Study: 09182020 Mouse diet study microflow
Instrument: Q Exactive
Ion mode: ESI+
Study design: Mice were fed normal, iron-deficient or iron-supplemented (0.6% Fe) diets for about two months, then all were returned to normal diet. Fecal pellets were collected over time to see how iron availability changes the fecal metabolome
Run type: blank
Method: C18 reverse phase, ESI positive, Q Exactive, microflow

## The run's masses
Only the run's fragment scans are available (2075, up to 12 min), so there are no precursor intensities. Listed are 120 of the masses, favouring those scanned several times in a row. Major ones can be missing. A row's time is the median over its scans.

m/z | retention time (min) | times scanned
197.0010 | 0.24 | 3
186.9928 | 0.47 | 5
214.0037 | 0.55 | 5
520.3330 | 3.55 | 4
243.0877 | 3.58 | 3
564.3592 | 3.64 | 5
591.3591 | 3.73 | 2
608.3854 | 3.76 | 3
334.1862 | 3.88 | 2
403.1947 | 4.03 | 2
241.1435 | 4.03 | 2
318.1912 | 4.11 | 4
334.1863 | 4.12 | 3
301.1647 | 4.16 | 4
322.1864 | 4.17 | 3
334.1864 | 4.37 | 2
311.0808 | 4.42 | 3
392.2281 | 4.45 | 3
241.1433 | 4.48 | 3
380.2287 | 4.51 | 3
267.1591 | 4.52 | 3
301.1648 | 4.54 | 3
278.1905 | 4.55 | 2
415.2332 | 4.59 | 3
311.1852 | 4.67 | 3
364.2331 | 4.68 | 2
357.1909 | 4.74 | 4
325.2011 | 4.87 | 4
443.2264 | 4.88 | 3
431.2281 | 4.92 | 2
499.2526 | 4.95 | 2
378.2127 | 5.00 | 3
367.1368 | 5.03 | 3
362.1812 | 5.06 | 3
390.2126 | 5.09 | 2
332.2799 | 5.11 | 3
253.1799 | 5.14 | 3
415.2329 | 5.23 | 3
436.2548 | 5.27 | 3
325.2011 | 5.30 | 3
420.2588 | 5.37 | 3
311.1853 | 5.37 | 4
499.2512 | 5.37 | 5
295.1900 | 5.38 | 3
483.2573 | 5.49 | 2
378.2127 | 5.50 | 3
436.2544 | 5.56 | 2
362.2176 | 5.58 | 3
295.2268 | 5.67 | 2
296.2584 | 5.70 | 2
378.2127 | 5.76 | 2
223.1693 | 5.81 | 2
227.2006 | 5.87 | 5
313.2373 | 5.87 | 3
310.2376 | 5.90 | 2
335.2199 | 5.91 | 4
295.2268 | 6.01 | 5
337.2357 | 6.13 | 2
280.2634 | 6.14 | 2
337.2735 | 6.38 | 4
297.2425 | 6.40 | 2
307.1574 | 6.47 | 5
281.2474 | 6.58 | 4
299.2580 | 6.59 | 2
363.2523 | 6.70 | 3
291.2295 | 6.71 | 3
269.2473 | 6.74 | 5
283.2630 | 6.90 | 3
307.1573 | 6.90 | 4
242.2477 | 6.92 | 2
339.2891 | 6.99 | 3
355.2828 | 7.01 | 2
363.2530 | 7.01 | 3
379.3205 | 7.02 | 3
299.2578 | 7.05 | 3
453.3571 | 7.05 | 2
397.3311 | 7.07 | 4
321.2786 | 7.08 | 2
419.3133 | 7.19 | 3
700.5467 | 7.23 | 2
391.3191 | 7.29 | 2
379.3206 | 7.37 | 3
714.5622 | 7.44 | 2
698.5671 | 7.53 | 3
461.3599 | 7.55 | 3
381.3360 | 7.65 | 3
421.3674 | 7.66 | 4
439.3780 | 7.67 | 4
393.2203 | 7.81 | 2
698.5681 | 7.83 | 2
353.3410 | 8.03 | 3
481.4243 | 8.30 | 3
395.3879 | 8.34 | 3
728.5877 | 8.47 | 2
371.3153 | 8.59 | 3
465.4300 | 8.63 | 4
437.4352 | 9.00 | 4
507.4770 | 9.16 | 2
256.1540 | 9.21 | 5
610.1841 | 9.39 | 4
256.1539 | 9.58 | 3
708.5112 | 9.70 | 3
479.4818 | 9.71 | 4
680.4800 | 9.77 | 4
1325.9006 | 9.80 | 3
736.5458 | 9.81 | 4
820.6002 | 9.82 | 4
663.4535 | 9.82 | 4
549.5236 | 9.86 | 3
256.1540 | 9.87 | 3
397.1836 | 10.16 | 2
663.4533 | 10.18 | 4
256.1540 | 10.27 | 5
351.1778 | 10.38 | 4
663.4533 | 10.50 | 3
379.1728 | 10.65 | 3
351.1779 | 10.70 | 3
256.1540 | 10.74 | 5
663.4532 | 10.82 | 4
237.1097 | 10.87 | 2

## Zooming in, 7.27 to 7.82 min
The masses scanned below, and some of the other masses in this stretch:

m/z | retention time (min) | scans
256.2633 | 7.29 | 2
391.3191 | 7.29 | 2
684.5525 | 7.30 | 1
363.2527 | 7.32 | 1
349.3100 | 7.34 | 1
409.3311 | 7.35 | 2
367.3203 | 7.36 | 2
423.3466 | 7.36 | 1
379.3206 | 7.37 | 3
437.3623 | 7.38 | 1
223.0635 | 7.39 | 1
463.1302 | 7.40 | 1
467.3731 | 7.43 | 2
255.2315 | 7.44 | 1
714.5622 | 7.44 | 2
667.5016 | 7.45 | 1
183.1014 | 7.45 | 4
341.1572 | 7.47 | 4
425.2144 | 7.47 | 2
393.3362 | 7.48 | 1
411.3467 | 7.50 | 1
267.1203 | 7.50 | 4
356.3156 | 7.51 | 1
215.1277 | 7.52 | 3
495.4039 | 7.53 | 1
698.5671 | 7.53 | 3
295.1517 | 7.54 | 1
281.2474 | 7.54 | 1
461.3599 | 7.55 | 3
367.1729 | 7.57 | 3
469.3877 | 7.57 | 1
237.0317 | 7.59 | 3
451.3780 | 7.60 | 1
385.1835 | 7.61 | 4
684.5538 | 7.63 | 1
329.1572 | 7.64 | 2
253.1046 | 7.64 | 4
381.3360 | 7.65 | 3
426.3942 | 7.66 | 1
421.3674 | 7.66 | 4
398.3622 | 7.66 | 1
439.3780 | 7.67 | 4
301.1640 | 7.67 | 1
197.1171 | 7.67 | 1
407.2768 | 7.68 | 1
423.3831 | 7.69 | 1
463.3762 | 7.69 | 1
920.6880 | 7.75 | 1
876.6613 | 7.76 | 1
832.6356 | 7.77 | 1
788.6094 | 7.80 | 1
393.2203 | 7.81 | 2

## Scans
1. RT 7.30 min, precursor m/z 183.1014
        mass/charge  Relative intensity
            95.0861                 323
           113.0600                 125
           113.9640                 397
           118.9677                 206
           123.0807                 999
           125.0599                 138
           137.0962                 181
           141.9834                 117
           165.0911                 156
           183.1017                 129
C10H15O3+; most likely C10H14O3 as [M+H]+. No structure assigned. Estimated probability 0.84.
Peak formulas, by exact mass:
- m/z 95.0861 C7H11+ (C3H4O3 lost)
- m/z 113.0600 C6H9O2+ (C4H6O lost)
- m/z 125.0599 C7H9O2+ (C3H6O lost)
- m/z 165.0911 C10H13O2+ (H2O lost)
- m/z 183.1017 C10H15O3+ precursor

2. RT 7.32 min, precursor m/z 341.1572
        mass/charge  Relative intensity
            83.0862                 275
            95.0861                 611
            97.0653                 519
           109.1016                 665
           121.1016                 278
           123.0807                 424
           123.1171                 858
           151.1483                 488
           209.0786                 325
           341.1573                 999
Composition C15H26NaO7+; not identified further. This ion alone may not settle the call. Estimated probability 0.92.
Peak formulas, by exact mass:
- m/z 83.0862 C6H11+
- m/z 95.0861 C7H11+
- m/z 97.0653 C6H9O+
- m/z 109.1016 C8H13+
- m/z 151.1483 C11H19+ (C4H7NaO7 lost)
- m/z 209.0786 C9H14NaO4+ (C6H12O3 lost)
- m/z 341.1573 C15H26NaO7+ precursor

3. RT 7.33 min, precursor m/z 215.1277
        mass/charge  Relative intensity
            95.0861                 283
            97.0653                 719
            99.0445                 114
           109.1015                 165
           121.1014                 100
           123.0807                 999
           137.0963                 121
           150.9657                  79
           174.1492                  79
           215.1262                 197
Composition C11H19O4+; not identified further. Estimated probability 0.96.
Peak formulas, by exact mass:
- m/z 95.0861 C7H11+ (C4H8O4 lost)
- m/z 97.0653 C6H9O+ (C5H10O3 lost)
- m/z 99.0445 C5H7O2+ (C6H12O2 lost)
- m/z 109.1015 C8H13+ (C3H6O4 lost)
- m/z 215.1262 C11H19O4+ precursor

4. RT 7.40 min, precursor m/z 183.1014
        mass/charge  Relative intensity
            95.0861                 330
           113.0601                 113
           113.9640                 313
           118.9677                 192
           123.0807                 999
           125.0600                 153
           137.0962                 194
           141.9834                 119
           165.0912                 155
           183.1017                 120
C10H15O3+; most likely C10H14O3 as [M+H]+. No structure assigned. Estimated probability 0.84.
Peak formulas, by exact mass:
- m/z 95.0861 C7H11+ (C3H4O3 lost)
- m/z 113.0601 C6H9O2+ (C4H6O lost)
- m/z 125.0600 C7H9O2+ (C3H6O lost)
- m/z 165.0912 C10H13O2+ (H2O lost)
- m/z 183.1017 C10H15O3+ precursor

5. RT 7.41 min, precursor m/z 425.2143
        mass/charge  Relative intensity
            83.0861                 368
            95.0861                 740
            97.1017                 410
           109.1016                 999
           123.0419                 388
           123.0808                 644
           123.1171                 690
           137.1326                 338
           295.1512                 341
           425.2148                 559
C20H34NaO8+; most likely C20H34O8 as [M+Na]+. No structure assigned. Estimated probability 0.90.
Peak formulas, by exact mass:
- m/z 83.0861 C6H11+
- m/z 95.0861 C7H11+
- m/z 97.1017 C7H13+
- m/z 109.1016 C8H13+
- m/z 137.1326 C10H17+
- m/z 425.2148 C20H34NaO8+ precursor

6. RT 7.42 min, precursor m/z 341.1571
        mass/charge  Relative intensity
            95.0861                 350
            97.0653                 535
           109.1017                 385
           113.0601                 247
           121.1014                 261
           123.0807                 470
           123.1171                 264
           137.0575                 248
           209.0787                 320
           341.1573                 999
Composition C15H26NaO7+; not identified further. This ion alone may not settle the call. Estimated probability 0.92.
Peak formulas, by exact mass:
- m/z 95.0861 C7H11+
- m/z 97.0653 C6H9O+
- m/z 109.1017 C8H13+
- m/z 113.0601 C6H9O2+
- m/z 137.0575 C6H10NaO2+
- m/z 209.0787 C9H14NaO4+ (C6H12O3 lost)
- m/z 341.1573 C15H26NaO7+ precursor

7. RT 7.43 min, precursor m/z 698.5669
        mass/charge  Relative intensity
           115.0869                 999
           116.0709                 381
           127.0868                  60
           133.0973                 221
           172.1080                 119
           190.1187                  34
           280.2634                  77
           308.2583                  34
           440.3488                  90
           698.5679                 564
C39H76N3O7+; most likely C39H75N3O7 as [M+H]+. No structure assigned. Estimated probability 0.93.
Structure candidates for C39H75N3O7 [M+H]+, most likely first:
- 0.20 CC(C)CCCCCCCCCCCC(CC(=O)NCC(=O)NC(CCCN)C(=O)O)OC(=O)CC(O)CCCCCCCCCC(C)C (in silico)
- 0.08 CC(C)CCCCCCCCCCCC(CC(=O)NCC(=O)NC(CCCN)C(=O)O)OC(=O)C(O)CCCCCCCCCCC(C)C
- 0.72 something else
Peak formulas, by exact mass:
- m/z 115.0869 C5H11N2O+
- m/z 116.0709 C5H10NO2+
- m/z 127.0868 C6H11N2O+
- m/z 133.0973 C5H13N2O2+
- m/z 172.1080 C7H14N3O2+
- m/z 280.2634 C18H34NO+
- m/z 440.3488 C24H46N3O4+
- m/z 698.5679 C39H76N3O7+ precursor

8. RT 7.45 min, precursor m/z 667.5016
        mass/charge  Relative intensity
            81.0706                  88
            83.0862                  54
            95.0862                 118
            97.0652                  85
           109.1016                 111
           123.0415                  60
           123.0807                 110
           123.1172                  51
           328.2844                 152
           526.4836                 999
Tentatively the lipid PE 29:0 (C34H68NO8P, [M+NH4]+). Estimated probability 0.58.
Peak formulas, by exact mass:
- m/z 81.0706 C6H9+
- m/z 83.0862 C6H11+
- m/z 95.0862 C7H11+
- m/z 97.0652 C6H9O+
- m/z 109.1016 C8H13+
- m/z 328.2844 C19H38NO3+
- m/z 526.4836 C32H64NO4+ (C2H8NO4P lost)

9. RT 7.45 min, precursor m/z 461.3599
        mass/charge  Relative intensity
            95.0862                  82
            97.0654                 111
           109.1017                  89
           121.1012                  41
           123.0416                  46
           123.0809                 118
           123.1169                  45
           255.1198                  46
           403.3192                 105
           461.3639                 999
Ion formula probably C27H50NaO4+. This ion alone may not settle the call. Estimated probability 0.75.
Peak formulas, by exact mass:
- m/z 95.0862 C7H11+
- m/z 97.0654 C6H9O+
- m/z 109.1017 C8H13+
- m/z 403.3192 C24H44NaO3+ (C3H6O lost)
- m/z 461.3639 C27H50NaO4+ precursor

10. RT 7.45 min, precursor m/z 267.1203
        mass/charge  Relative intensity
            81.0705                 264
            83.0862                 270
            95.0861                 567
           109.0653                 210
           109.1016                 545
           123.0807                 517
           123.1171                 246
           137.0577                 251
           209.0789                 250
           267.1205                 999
C12H20NaO5+; most likely C12H20O5 as [M+Na]+. No structure assigned. Estimated probability 0.79.
Peak formulas, by exact mass:
- m/z 81.0705 C6H9+ (C6H11NaO5 lost)
- m/z 83.0862 C6H11+ (C6H9NaO5 lost)
- m/z 95.0861 C7H11+ (C5H9NaO5 lost)
- m/z 109.0653 C7H9O+ (C5H11NaO4 lost)
- m/z 109.1016 C8H13+ (C4H7NaO5 lost)
- m/z 137.0577 C6H10NaO2+ (C6H10O3 lost)
- m/z 209.0789 C9H14NaO4+ (C3H6O lost)
- m/z 267.1205 C12H20NaO5+ precursor

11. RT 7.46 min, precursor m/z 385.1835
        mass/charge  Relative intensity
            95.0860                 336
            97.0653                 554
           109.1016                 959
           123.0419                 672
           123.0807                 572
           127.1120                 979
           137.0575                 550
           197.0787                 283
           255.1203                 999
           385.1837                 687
Ion formula probably C17H30NaO8+. This ion alone may not settle the call. Estimated probability 0.63.
Peak formulas, by exact mass:
- m/z 95.0860 C7H11+
- m/z 97.0653 C6H9O+
- m/z 109.1016 C8H13+
- m/z 127.1120 C8H15O+
- m/z 137.0575 C6H10NaO2+
- m/z 197.0787 C8H14NaO4+ (C9H16O4 lost)
- m/z 255.1203 C11H20NaO5+ (C6H10O3 lost)
- m/z 385.1837 C17H30NaO8+ precursor

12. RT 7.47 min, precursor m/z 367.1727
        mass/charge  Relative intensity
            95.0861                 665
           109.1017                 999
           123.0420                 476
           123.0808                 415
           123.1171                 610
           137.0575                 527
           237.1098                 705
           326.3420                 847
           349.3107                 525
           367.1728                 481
Ion formula probably C17H28NaO7+. A better scan would help confirm this. Estimated probability 0.71.
Peak formulas, by exact mass:
- m/z 95.0861 C7H11+
- m/z 109.1017 C8H13+
- m/z 137.0575 C6H10NaO2+
- m/z 237.1098 C11H18NaO4+ (C6H10O3 lost)
- m/z 367.1728 C17H28NaO7+ precursor

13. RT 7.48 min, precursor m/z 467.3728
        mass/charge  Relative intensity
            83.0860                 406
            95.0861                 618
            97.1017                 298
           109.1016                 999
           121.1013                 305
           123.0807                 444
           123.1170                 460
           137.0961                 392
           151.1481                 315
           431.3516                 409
Ion formula probably C28H51O5+. Estimated probability 0.84.
Peak formulas, by exact mass:
- m/z 83.0860 C6H11+
- m/z 95.0861 C7H11+
- m/z 97.1017 C7H13+
- m/z 109.1016 C8H13+
- m/z 151.1481 C11H19+
- m/z 431.3516 C28H47O3+ (2 H2O lost)

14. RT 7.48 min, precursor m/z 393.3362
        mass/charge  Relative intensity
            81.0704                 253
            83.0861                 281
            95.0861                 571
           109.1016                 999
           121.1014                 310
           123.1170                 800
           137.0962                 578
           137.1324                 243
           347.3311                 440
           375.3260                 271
Ion formula probably C25H45O3+. Estimated probability 0.82.
Peak formulas, by exact mass:
- m/z 81.0704 C6H9+
- m/z 83.0861 C6H11+
- m/z 95.0861 C7H11+
- m/z 109.1016 C8H13+
- m/z 137.1324 C10H17+
- m/z 347.3311 C24H43O+ (CH2O2 lost)
- m/z 375.3260 C25H43O2+ (H2O lost)

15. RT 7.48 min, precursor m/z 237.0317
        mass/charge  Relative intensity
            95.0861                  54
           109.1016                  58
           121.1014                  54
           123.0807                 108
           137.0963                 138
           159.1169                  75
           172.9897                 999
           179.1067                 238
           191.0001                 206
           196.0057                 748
Probably not a sample metabolite as such: iron adduct ion, FeC9H13N2O2+. Estimated probability 0.55.

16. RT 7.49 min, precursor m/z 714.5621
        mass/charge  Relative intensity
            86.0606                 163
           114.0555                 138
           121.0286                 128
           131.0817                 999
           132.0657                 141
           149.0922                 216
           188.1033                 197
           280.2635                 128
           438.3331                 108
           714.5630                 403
By mass alone: 149.0922 C5H13N2O3+, 132.0657 C5H10NO3+, 131.0817 C5H11N2O2+, 114.0555 C5H8NO2+, 86.0606 C4H8NO+. Tentative formulas, best first: C39H76N3O8+, score 0.17.

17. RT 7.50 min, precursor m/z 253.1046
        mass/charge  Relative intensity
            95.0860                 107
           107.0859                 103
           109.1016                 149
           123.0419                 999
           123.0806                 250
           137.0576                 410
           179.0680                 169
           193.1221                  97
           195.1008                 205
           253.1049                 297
Ion formula probably C11H18NaO5+. Estimated probability 0.56.
Peak formulas, by exact mass:
- m/z 95.0860 C7H11+ (C4H7NaO5 lost)
- m/z 107.0859 C8H11+ (C3H7NaO5 lost)
- m/z 109.1016 C8H13+ (C3H5NaO5 lost)
- m/z 137.0576 C6H10NaO2+ (C5H8O3 lost)
- m/z 179.0680 C8H12NaO3+ (C3H6O2 lost)
- m/z 195.1008 C9H16NaO3+ (C2H2O2 lost)
- m/z 253.1049 C11H18NaO5+ precursor

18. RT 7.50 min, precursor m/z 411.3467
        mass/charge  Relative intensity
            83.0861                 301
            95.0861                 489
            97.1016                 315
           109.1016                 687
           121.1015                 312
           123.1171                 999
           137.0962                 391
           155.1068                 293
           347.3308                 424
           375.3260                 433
C25H47O4+; most likely C25H46O4 as [M+H]+. No structure assigned. Estimated probability 0.85.
Peak formulas, by exact mass:
- m/z 83.0861 C6H11+
- m/z 95.0861 C7H11+
- m/z 97.1016 C7H13+
- m/z 109.1016 C8H13+
- m/z 155.1068 C9H15O2+
- m/z 347.3308 C24H43O+ (CH2O2 + H2O lost)
- m/z 375.3260 C25H43O2+ (2 H2O lost)

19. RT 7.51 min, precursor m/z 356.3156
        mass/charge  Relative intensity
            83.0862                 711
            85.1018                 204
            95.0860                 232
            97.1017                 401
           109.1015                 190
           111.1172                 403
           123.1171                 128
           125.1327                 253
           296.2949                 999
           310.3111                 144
C21H42NO3+; most likely C21H41NO3 as [M+H]+. No structure assigned. Estimated probability 0.72.
Peak formulas, by exact mass:
- m/z 83.0862 C6H11+
- m/z 85.1018 C6H13+
- m/z 95.0860 C7H11+
- m/z 97.1017 C7H13+
- m/z 109.1015 C8H13+
- m/z 111.1172 C8H15+
- m/z 125.1327 C9H17+
- m/z 296.2949 C19H38NO+ (C2H4O2 lost)
- m/z 310.3111 C20H40NO+ (CH2O2 lost)

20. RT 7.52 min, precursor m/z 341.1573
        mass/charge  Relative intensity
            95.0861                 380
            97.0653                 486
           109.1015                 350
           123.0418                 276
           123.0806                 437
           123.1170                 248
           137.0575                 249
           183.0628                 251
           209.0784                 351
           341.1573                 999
C15H26NaO7+; most likely C15H26O7 as [M+Na]+. No structure assigned. Estimated probability 0.75.
Peak formulas, by exact mass:
- m/z 95.0861 C7H11+
- m/z 97.0653 C6H9O+
- m/z 109.1015 C8H13+
- m/z 137.0575 C6H10NaO2+
- m/z 183.0628 C7H12NaO4+ (C8H14O3 lost)
- m/z 209.0784 C9H14NaO4+ (C6H12O3 lost)
- m/z 341.1573 C15H26NaO7+ precursor

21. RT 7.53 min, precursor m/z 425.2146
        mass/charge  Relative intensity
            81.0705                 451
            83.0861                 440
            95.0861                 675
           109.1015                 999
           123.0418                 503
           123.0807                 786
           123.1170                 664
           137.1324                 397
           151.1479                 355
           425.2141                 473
C20H34NaO8+; most likely C20H34O8 as [M+Na]+. No structure assigned. Estimated probability 0.90.
Peak formulas, by exact mass:
- m/z 81.0705 C6H9+
- m/z 83.0861 C6H11+
- m/z 95.0861 C7H11+
- m/z 109.1015 C8H13+
- m/z 137.1324 C10H17+
- m/z 151.1479 C11H19+
- m/z 425.2141 C20H34NaO8+ precursor

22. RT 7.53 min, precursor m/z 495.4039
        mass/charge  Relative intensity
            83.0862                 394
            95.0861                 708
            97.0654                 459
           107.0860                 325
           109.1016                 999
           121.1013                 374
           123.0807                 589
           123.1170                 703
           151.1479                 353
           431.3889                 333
Composition C30H55O5+; not identified further. Estimated probability 0.91.
Structure candidates for C30H54O5 [M+H]+, most likely first:
- 0.11 CC(=CCCC=C(C)CCC(O)C1(C)CCC(C(C)(C)O)O1)CCC=C(C)CCC(O)C(C)(C)O
- 0.89 something else
Peak formulas, by exact mass:
- m/z 83.0862 C6H11+
- m/z 95.0861 C7H11+
- m/z 97.0654 C6H9O+
- m/z 107.0860 C8H11+
- m/z 109.1016 C8H13+
- m/z 151.1479 C11H19+
- m/z 431.3889 C29H51O2+ (CH2O2 + H2O lost)

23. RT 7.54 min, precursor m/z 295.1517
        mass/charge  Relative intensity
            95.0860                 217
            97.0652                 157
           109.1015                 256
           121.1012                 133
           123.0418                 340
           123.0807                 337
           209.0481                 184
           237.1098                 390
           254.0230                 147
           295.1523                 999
C14H24NaO5+; most likely C14H24O5 as [M+Na]+. No structure assigned. Estimated probability 0.73.
Peak formulas, by exact mass:
- m/z 95.0860 C7H11+
- m/z 97.0652 C6H9O+ (C8H15NaO4 lost)
- m/z 109.1015 C8H13+ (C6H11NaO5 lost)
- m/z 237.1098 C11H18NaO4+ (C3H6O lost)
- m/z 295.1523 C14H24NaO5+ precursor

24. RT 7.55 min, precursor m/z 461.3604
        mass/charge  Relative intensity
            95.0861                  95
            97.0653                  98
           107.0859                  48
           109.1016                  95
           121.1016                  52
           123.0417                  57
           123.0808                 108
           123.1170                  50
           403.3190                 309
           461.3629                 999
By mass alone: 109.1016 C8H13+, 107.0859 C8H11+, 97.0653 C6H9O+, 95.0861 C7H11+.

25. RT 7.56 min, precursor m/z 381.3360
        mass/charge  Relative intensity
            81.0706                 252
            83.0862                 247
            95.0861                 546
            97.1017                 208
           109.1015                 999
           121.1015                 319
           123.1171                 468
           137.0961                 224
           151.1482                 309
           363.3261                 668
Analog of FA 22:1; mass difference +42.0106, +C2H2O. So [M+H]+ of C24H44O3. The link is tentative.
Peak formulas, by exact mass:
- m/z 81.0706 C6H9+
- m/z 83.0862 C6H11+
- m/z 95.0861 C7H11+
- m/z 97.1017 C7H13+
- m/z 109.1015 C8H13+
- m/z 151.1482 C11H19+
- m/z 363.3261 C24H43O2+ (H2O lost)

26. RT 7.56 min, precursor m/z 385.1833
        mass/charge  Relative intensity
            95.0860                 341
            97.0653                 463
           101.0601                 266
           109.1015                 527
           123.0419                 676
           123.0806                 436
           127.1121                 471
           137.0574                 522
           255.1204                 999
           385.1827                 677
Ion formula probably C17H30NaO8+. This ion alone may not settle the call. Estimated probability 0.66.
Peak formulas, by exact mass:
- m/z 95.0860 C7H11+
- m/z 97.0653 C6H9O+
- m/z 101.0601 C5H9O2+
- m/z 109.1015 C8H13+
- m/z 127.1121 C8H15O+
- m/z 137.0574 C6H10NaO2+
- m/z 255.1204 C11H20NaO5+ (C6H10O3 lost)
- m/z 385.1827 C17H30NaO8+ precursor

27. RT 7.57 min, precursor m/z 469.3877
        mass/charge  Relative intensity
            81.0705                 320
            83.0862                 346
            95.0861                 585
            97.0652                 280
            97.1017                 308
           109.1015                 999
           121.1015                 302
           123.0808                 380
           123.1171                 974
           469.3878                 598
Ion formula probably C28H53O5+. This ion alone may not settle the call. Estimated probability 0.68.
Peak formulas, by exact mass:
- m/z 81.0705 C6H9+
- m/z 83.0862 C6H11+
- m/z 95.0861 C7H11+
- m/z 97.0652 C6H9O+
- m/z 97.1017 C7H13+
- m/z 109.1015 C8H13+
- m/z 469.3878 C28H53O5+ precursor

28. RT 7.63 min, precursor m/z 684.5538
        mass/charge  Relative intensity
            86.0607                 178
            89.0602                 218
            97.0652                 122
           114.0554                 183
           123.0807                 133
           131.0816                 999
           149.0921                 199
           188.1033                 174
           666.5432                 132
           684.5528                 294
By mass alone: 149.0921 C5H13N2O3+, 131.0816 C5H11N2O2+, 114.0554 C5H8NO2+, 97.0652 C6H9O+, 89.0602 C4H9O2+, 86.0607 C4H8NO+.

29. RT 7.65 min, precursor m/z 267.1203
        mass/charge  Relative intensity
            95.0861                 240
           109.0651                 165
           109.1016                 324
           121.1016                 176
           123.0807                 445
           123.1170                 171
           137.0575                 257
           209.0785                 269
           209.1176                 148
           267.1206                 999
C12H20NaO5+; most likely C12H20O5 as [M+Na]+. No structure assigned. Estimated probability 0.80.
Peak formulas, by exact mass:
- m/z 95.0861 C7H11+ (C5H9NaO5 lost)
- m/z 109.0651 C7H9O+ (C5H11NaO4 lost)
- m/z 109.1016 C8H13+ (C4H7NaO5 lost)
- m/z 137.0575 C6H10NaO2+ (C6H10O3 lost)
- m/z 209.0785 C9H14NaO4+ (C3H6O lost)
- m/z 209.1176 C12H17O3+
- m/z 267.1206 C12H20NaO5+ precursor

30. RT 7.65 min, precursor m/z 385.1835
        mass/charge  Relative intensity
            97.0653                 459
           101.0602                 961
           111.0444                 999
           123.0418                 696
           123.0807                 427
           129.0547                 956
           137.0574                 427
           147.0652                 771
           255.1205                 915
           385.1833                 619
Ion formula probably C17H30NaO8+. This ion alone may not settle the call. Estimated probability 0.70.
Peak formulas, by exact mass:
- m/z 97.0653 C6H9O+
- m/z 101.0602 C5H9O2+
- m/z 111.0444 C6H7O2+
- m/z 129.0547 C6H9O3+
- m/z 137.0574 C6H10NaO2+
- m/z 147.0652 C6H11O4+
- m/z 255.1205 C11H20NaO5+ (C6H10O3 lost)
- m/z 385.1833 C17H30NaO8+ precursor

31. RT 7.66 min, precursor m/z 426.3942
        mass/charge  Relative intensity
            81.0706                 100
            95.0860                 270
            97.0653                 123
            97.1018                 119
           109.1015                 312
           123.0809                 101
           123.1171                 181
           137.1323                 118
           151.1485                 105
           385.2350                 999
C26H52NO3+; most likely C26H48O3 as [M+NH4]+. No structure assigned. Estimated probability 0.92.
Peak formulas, by exact mass:
- m/z 81.0706 C6H9+
- m/z 95.0860 C7H11+
- m/z 97.0653 C6H9O+
- m/z 97.1018 C7H13+
- m/z 109.1015 C8H13+
- m/z 137.1323 C10H17+
- m/z 151.1485 C11H19+

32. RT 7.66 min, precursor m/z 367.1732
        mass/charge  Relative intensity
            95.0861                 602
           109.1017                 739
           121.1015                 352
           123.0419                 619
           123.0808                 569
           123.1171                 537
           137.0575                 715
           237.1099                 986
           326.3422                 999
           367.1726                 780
C17H28NaO7+; most likely C17H28O7 as [M+Na]+. No structure assigned. A better scan would help confirm this. Estimated probability 0.78.
Peak formulas, by exact mass:
- m/z 95.0861 C7H11+
- m/z 109.1017 C8H13+
- m/z 137.0575 C6H10NaO2+
- m/z 237.1099 C11H18NaO4+ (C6H10O3 lost)
- m/z 367.1726 C17H28NaO7+ precursor

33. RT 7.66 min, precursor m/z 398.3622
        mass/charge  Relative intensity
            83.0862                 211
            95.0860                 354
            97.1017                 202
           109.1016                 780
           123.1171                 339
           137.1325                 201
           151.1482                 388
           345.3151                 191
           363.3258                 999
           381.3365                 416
Comes out with scan 25, and together they fit one molecule, C24H44O3, as [M+H]+ there and [M+NH4]+ here. That would make the ion C24H48NO3+.
Peak formulas, by exact mass:
- m/z 83.0862 C6H11+
- m/z 95.0860 C7H11+
- m/z 97.1017 C7H13+
- m/z 109.1016 C8H13+
- m/z 137.1325 C10H17+
- m/z 151.1482 C11H19+
- m/z 345.3151 C24H41O+ (2 H2O + NH3 lost)
- m/z 363.3258 C24H43O2+ (H2O + NH3 lost)
- m/z 381.3365 C24H45O3+ (NH3 lost)

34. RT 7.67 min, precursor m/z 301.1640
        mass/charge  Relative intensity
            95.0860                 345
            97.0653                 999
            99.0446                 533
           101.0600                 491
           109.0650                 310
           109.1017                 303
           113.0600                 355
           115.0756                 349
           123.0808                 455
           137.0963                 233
Composition C15H25O6+; not identified further. Estimated probability 0.92.
Peak formulas, by exact mass:
- m/z 95.0860 C7H11+
- m/z 97.0653 C6H9O+
- m/z 99.0446 C5H7O2+
- m/z 101.0600 C5H9O2+
- m/z 109.0650 C7H9O+ (C8H16O5 lost)
- m/z 109.1017 C8H13+ (C7H12O6 lost)
- m/z 113.0600 C6H9O2+ (C9H16O4 lost)
- m/z 115.0756 C6H11O2+ (C9H14O4 lost)

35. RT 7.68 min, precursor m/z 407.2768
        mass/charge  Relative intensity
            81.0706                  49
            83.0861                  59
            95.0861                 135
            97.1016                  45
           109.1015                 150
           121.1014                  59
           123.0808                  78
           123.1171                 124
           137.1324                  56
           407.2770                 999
By mass alone: 137.1324 C10H17+, 109.1015 C8H13+, 97.1016 C7H13+, 95.0861 C7H11+, 83.0861 C6H11+, 81.0706 C6H9+. Tentative formulas, best first: C22H40NaO5+, score 0.11.

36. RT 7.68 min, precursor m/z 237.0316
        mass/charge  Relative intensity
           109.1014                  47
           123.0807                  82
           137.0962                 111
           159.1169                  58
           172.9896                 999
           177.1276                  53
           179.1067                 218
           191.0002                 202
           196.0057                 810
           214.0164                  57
Probably not a sample metabolite as such: iron adduct ion, FeC9H13N2O2+. Estimated probability 0.55.

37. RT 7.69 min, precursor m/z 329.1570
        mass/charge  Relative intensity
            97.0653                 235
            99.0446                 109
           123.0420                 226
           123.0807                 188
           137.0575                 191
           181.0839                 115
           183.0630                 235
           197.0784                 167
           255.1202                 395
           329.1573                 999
C14H26NaO7+; most likely C14H26O7 as [M+Na]+. No structure assigned. Estimated probability 0.79.
Peak formulas, by exact mass:
- m/z 97.0653 C6H9O+
- m/z 99.0446 C5H7O2+
- m/z 137.0575 C6H10NaO2+ (C8H16O5 lost)
- m/z 181.0839 C8H14NaO3+ (C6H12O4 lost)
- m/z 183.0630 C7H12NaO4+ (C7H14O3 lost)
- m/z 197.0784 C8H14NaO4+ (C6H12O3 lost)
- m/z 255.1202 C11H20NaO5+ (C3H6O2 lost)
- m/z 329.1573 C14H26NaO7+ precursor

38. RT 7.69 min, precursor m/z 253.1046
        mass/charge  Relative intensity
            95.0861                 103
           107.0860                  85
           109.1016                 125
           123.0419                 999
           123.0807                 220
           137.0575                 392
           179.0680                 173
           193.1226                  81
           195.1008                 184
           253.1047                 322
Ion formula probably C11H18NaO5+. Estimated probability 0.56.
Peak formulas, by exact mass:
- m/z 95.0861 C7H11+ (C4H7NaO5 lost)
- m/z 107.0860 C8H11+ (C3H7NaO5 lost)
- m/z 109.1016 C8H13+ (C3H5NaO5 lost)
- m/z 137.0575 C6H10NaO2+ (C5H8O3 lost)
- m/z 179.0680 C8H12NaO3+ (C3H6O2 lost)
- m/z 195.1008 C9H16NaO3+ (C2H2O2 lost)
- m/z 253.1047 C11H18NaO5+ precursor

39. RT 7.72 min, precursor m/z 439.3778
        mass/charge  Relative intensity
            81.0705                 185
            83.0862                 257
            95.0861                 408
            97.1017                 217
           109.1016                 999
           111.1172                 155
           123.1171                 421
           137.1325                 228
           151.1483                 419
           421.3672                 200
C27H51O4+; most likely C27H50O4 as [M+H]+. No structure assigned. Estimated probability 0.81.
Peak formulas, by exact mass:
- m/z 81.0705 C6H9+
- m/z 83.0862 C6H11+
- m/z 95.0861 C7H11+
- m/z 97.1017 C7H13+
- m/z 109.1016 C8H13+
- m/z 111.1172 C8H15+
- m/z 137.1325 C10H17+
- m/z 151.1483 C11H19+

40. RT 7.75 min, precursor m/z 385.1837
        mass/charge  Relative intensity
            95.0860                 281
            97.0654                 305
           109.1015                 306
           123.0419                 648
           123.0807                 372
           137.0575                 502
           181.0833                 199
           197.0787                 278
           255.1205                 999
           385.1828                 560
Ion formula probably C17H30NaO8+. This ion alone may not settle the call. Estimated probability 0.66.
Peak formulas, by exact mass:
- m/z 95.0860 C7H11+
- m/z 97.0654 C6H9O+
- m/z 109.1015 C8H13+
- m/z 137.0575 C6H10NaO2+
- m/z 181.0833 C8H14NaO3+
- m/z 197.0787 C8H14NaO4+ (C9H16O4 lost)
- m/z 255.1205 C11H20NaO5+ (C6H10O3 lost)
- m/z 385.1828 C17H30NaO8+ precursor

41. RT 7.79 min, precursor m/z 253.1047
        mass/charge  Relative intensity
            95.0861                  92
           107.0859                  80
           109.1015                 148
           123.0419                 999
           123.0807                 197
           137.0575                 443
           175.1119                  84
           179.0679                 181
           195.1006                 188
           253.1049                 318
Ion formula probably C11H18NaO5+. Estimated probability 0.56.
Peak formulas, by exact mass:
- m/z 95.0861 C7H11+ (C4H7NaO5 lost)
- m/z 107.0859 C8H11+ (C3H7NaO5 lost)
- m/z 109.1015 C8H13+ (C3H5NaO5 lost)
- m/z 137.0575 C6H10NaO2+ (C5H8O3 lost)
- m/z 179.0679 C8H12NaO3+ (C3H6O2 lost)
- m/z 195.1006 C9H16NaO3+ (C2H2O2 lost)
- m/z 253.1049 C11H18NaO5+ precursor

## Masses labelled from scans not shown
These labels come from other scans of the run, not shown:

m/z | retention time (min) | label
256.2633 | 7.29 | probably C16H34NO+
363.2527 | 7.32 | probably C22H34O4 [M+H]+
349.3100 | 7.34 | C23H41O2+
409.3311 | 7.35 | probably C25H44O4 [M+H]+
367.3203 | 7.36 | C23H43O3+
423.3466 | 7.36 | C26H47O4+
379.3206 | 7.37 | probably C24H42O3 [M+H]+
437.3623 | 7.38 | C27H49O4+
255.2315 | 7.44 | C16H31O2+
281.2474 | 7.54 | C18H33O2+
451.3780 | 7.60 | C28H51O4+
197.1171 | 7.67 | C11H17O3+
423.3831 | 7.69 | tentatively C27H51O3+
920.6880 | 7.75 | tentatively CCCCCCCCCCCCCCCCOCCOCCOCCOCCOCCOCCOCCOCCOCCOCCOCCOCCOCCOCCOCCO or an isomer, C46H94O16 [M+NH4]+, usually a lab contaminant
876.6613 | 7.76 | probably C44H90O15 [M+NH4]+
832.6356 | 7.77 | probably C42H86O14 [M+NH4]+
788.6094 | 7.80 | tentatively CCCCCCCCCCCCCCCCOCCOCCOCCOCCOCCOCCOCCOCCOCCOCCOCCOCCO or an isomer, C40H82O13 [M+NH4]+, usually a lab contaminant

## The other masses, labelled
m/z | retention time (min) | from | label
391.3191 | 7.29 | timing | probably [M+H-H2O]+ of the molecule that gives 409.3311 (C25H44O4)
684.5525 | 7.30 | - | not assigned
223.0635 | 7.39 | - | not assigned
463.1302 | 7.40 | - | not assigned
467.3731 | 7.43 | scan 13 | tentatively C28H51O5+
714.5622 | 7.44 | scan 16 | not assigned
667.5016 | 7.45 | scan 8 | tentatively PE 29:0, C34H68NO8P [M+NH4]+
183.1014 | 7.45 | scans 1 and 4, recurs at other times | probably C10H14O3 [M+H]+ (perhaps background, or a peak's tail)
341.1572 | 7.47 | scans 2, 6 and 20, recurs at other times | probably C15H26O7 [M+Na]+ (perhaps background, or a peak's tail)
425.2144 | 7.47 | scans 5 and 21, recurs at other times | probably C20H34O8 [M+Na]+ (perhaps background, or a peak's tail)
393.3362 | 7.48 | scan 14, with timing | probably [M+H-H2O]+ of the molecule that gives 411.3467 (C25H46O4)
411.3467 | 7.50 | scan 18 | probably C25H46O4 [M+H]+
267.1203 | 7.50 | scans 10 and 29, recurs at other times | probably C12H20O5 [M+Na]+ (perhaps background, or a peak's tail)
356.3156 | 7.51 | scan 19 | probably C21H41NO3 [M+H]+
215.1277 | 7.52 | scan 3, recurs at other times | C11H19O4+ (perhaps background, or a peak's tail)
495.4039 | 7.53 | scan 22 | C30H55O5+
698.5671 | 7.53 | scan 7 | probably C39H75N3O7 [M+H]+
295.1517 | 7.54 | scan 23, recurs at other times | probably C14H24O5 [M+Na]+ (perhaps background, or a peak's tail)
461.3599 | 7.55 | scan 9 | tentatively C27H50NaO4+
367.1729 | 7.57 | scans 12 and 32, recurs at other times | probably C17H28O7 [M+Na]+ (perhaps background, or a peak's tail)
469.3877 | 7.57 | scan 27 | tentatively C28H53O5+
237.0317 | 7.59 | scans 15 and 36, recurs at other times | probably an iron adduct ion (perhaps background, or a peak's tail)
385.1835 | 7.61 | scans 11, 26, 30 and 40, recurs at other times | tentatively C17H30NaO8+ (perhaps background, or a peak's tail)
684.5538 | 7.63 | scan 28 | not assigned
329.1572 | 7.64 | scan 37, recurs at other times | probably C14H26O7 [M+Na]+ (perhaps background, or a peak's tail)
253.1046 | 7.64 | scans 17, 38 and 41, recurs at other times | tentatively C11H18NaO5+ (perhaps background, or a peak's tail)
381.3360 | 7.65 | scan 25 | probably C24H44O3 [M+H]+
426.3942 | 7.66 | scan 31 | probably C26H48O3 [M+NH4]+
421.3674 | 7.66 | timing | probably [M+H-H2O]+ of the molecule that gives 439.3780 (C27H50O4)
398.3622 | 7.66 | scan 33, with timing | probably [M+NH4]+ of the molecule that gives 381.3360 (C24H44O3)
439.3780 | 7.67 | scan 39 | probably C27H50O4 [M+H]+
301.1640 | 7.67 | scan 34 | C15H25O6+
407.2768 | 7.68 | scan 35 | not assigned
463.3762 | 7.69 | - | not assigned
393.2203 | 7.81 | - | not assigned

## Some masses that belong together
- At 7.35 min, 2 masses probably come from one molecule, C25H44O4: 409.3311 [M+H]+ and 391.3191 [M+H-H2O]+.
- At 7.50 min, 2 masses probably come from one molecule, C25H46O4: 411.3467 [M+H]+ and 393.3362 [M+H-H2O]+.
- At 7.65 min, 2 masses probably come from one molecule, C24H44O3: 381.3360 [M+H]+ and 398.3622 [M+NH4]+.
- At 7.67 min, 2 masses probably come from one molecule, C27H50O4: 439.3780 [M+H]+ and 421.3674 [M+H-H2O]+.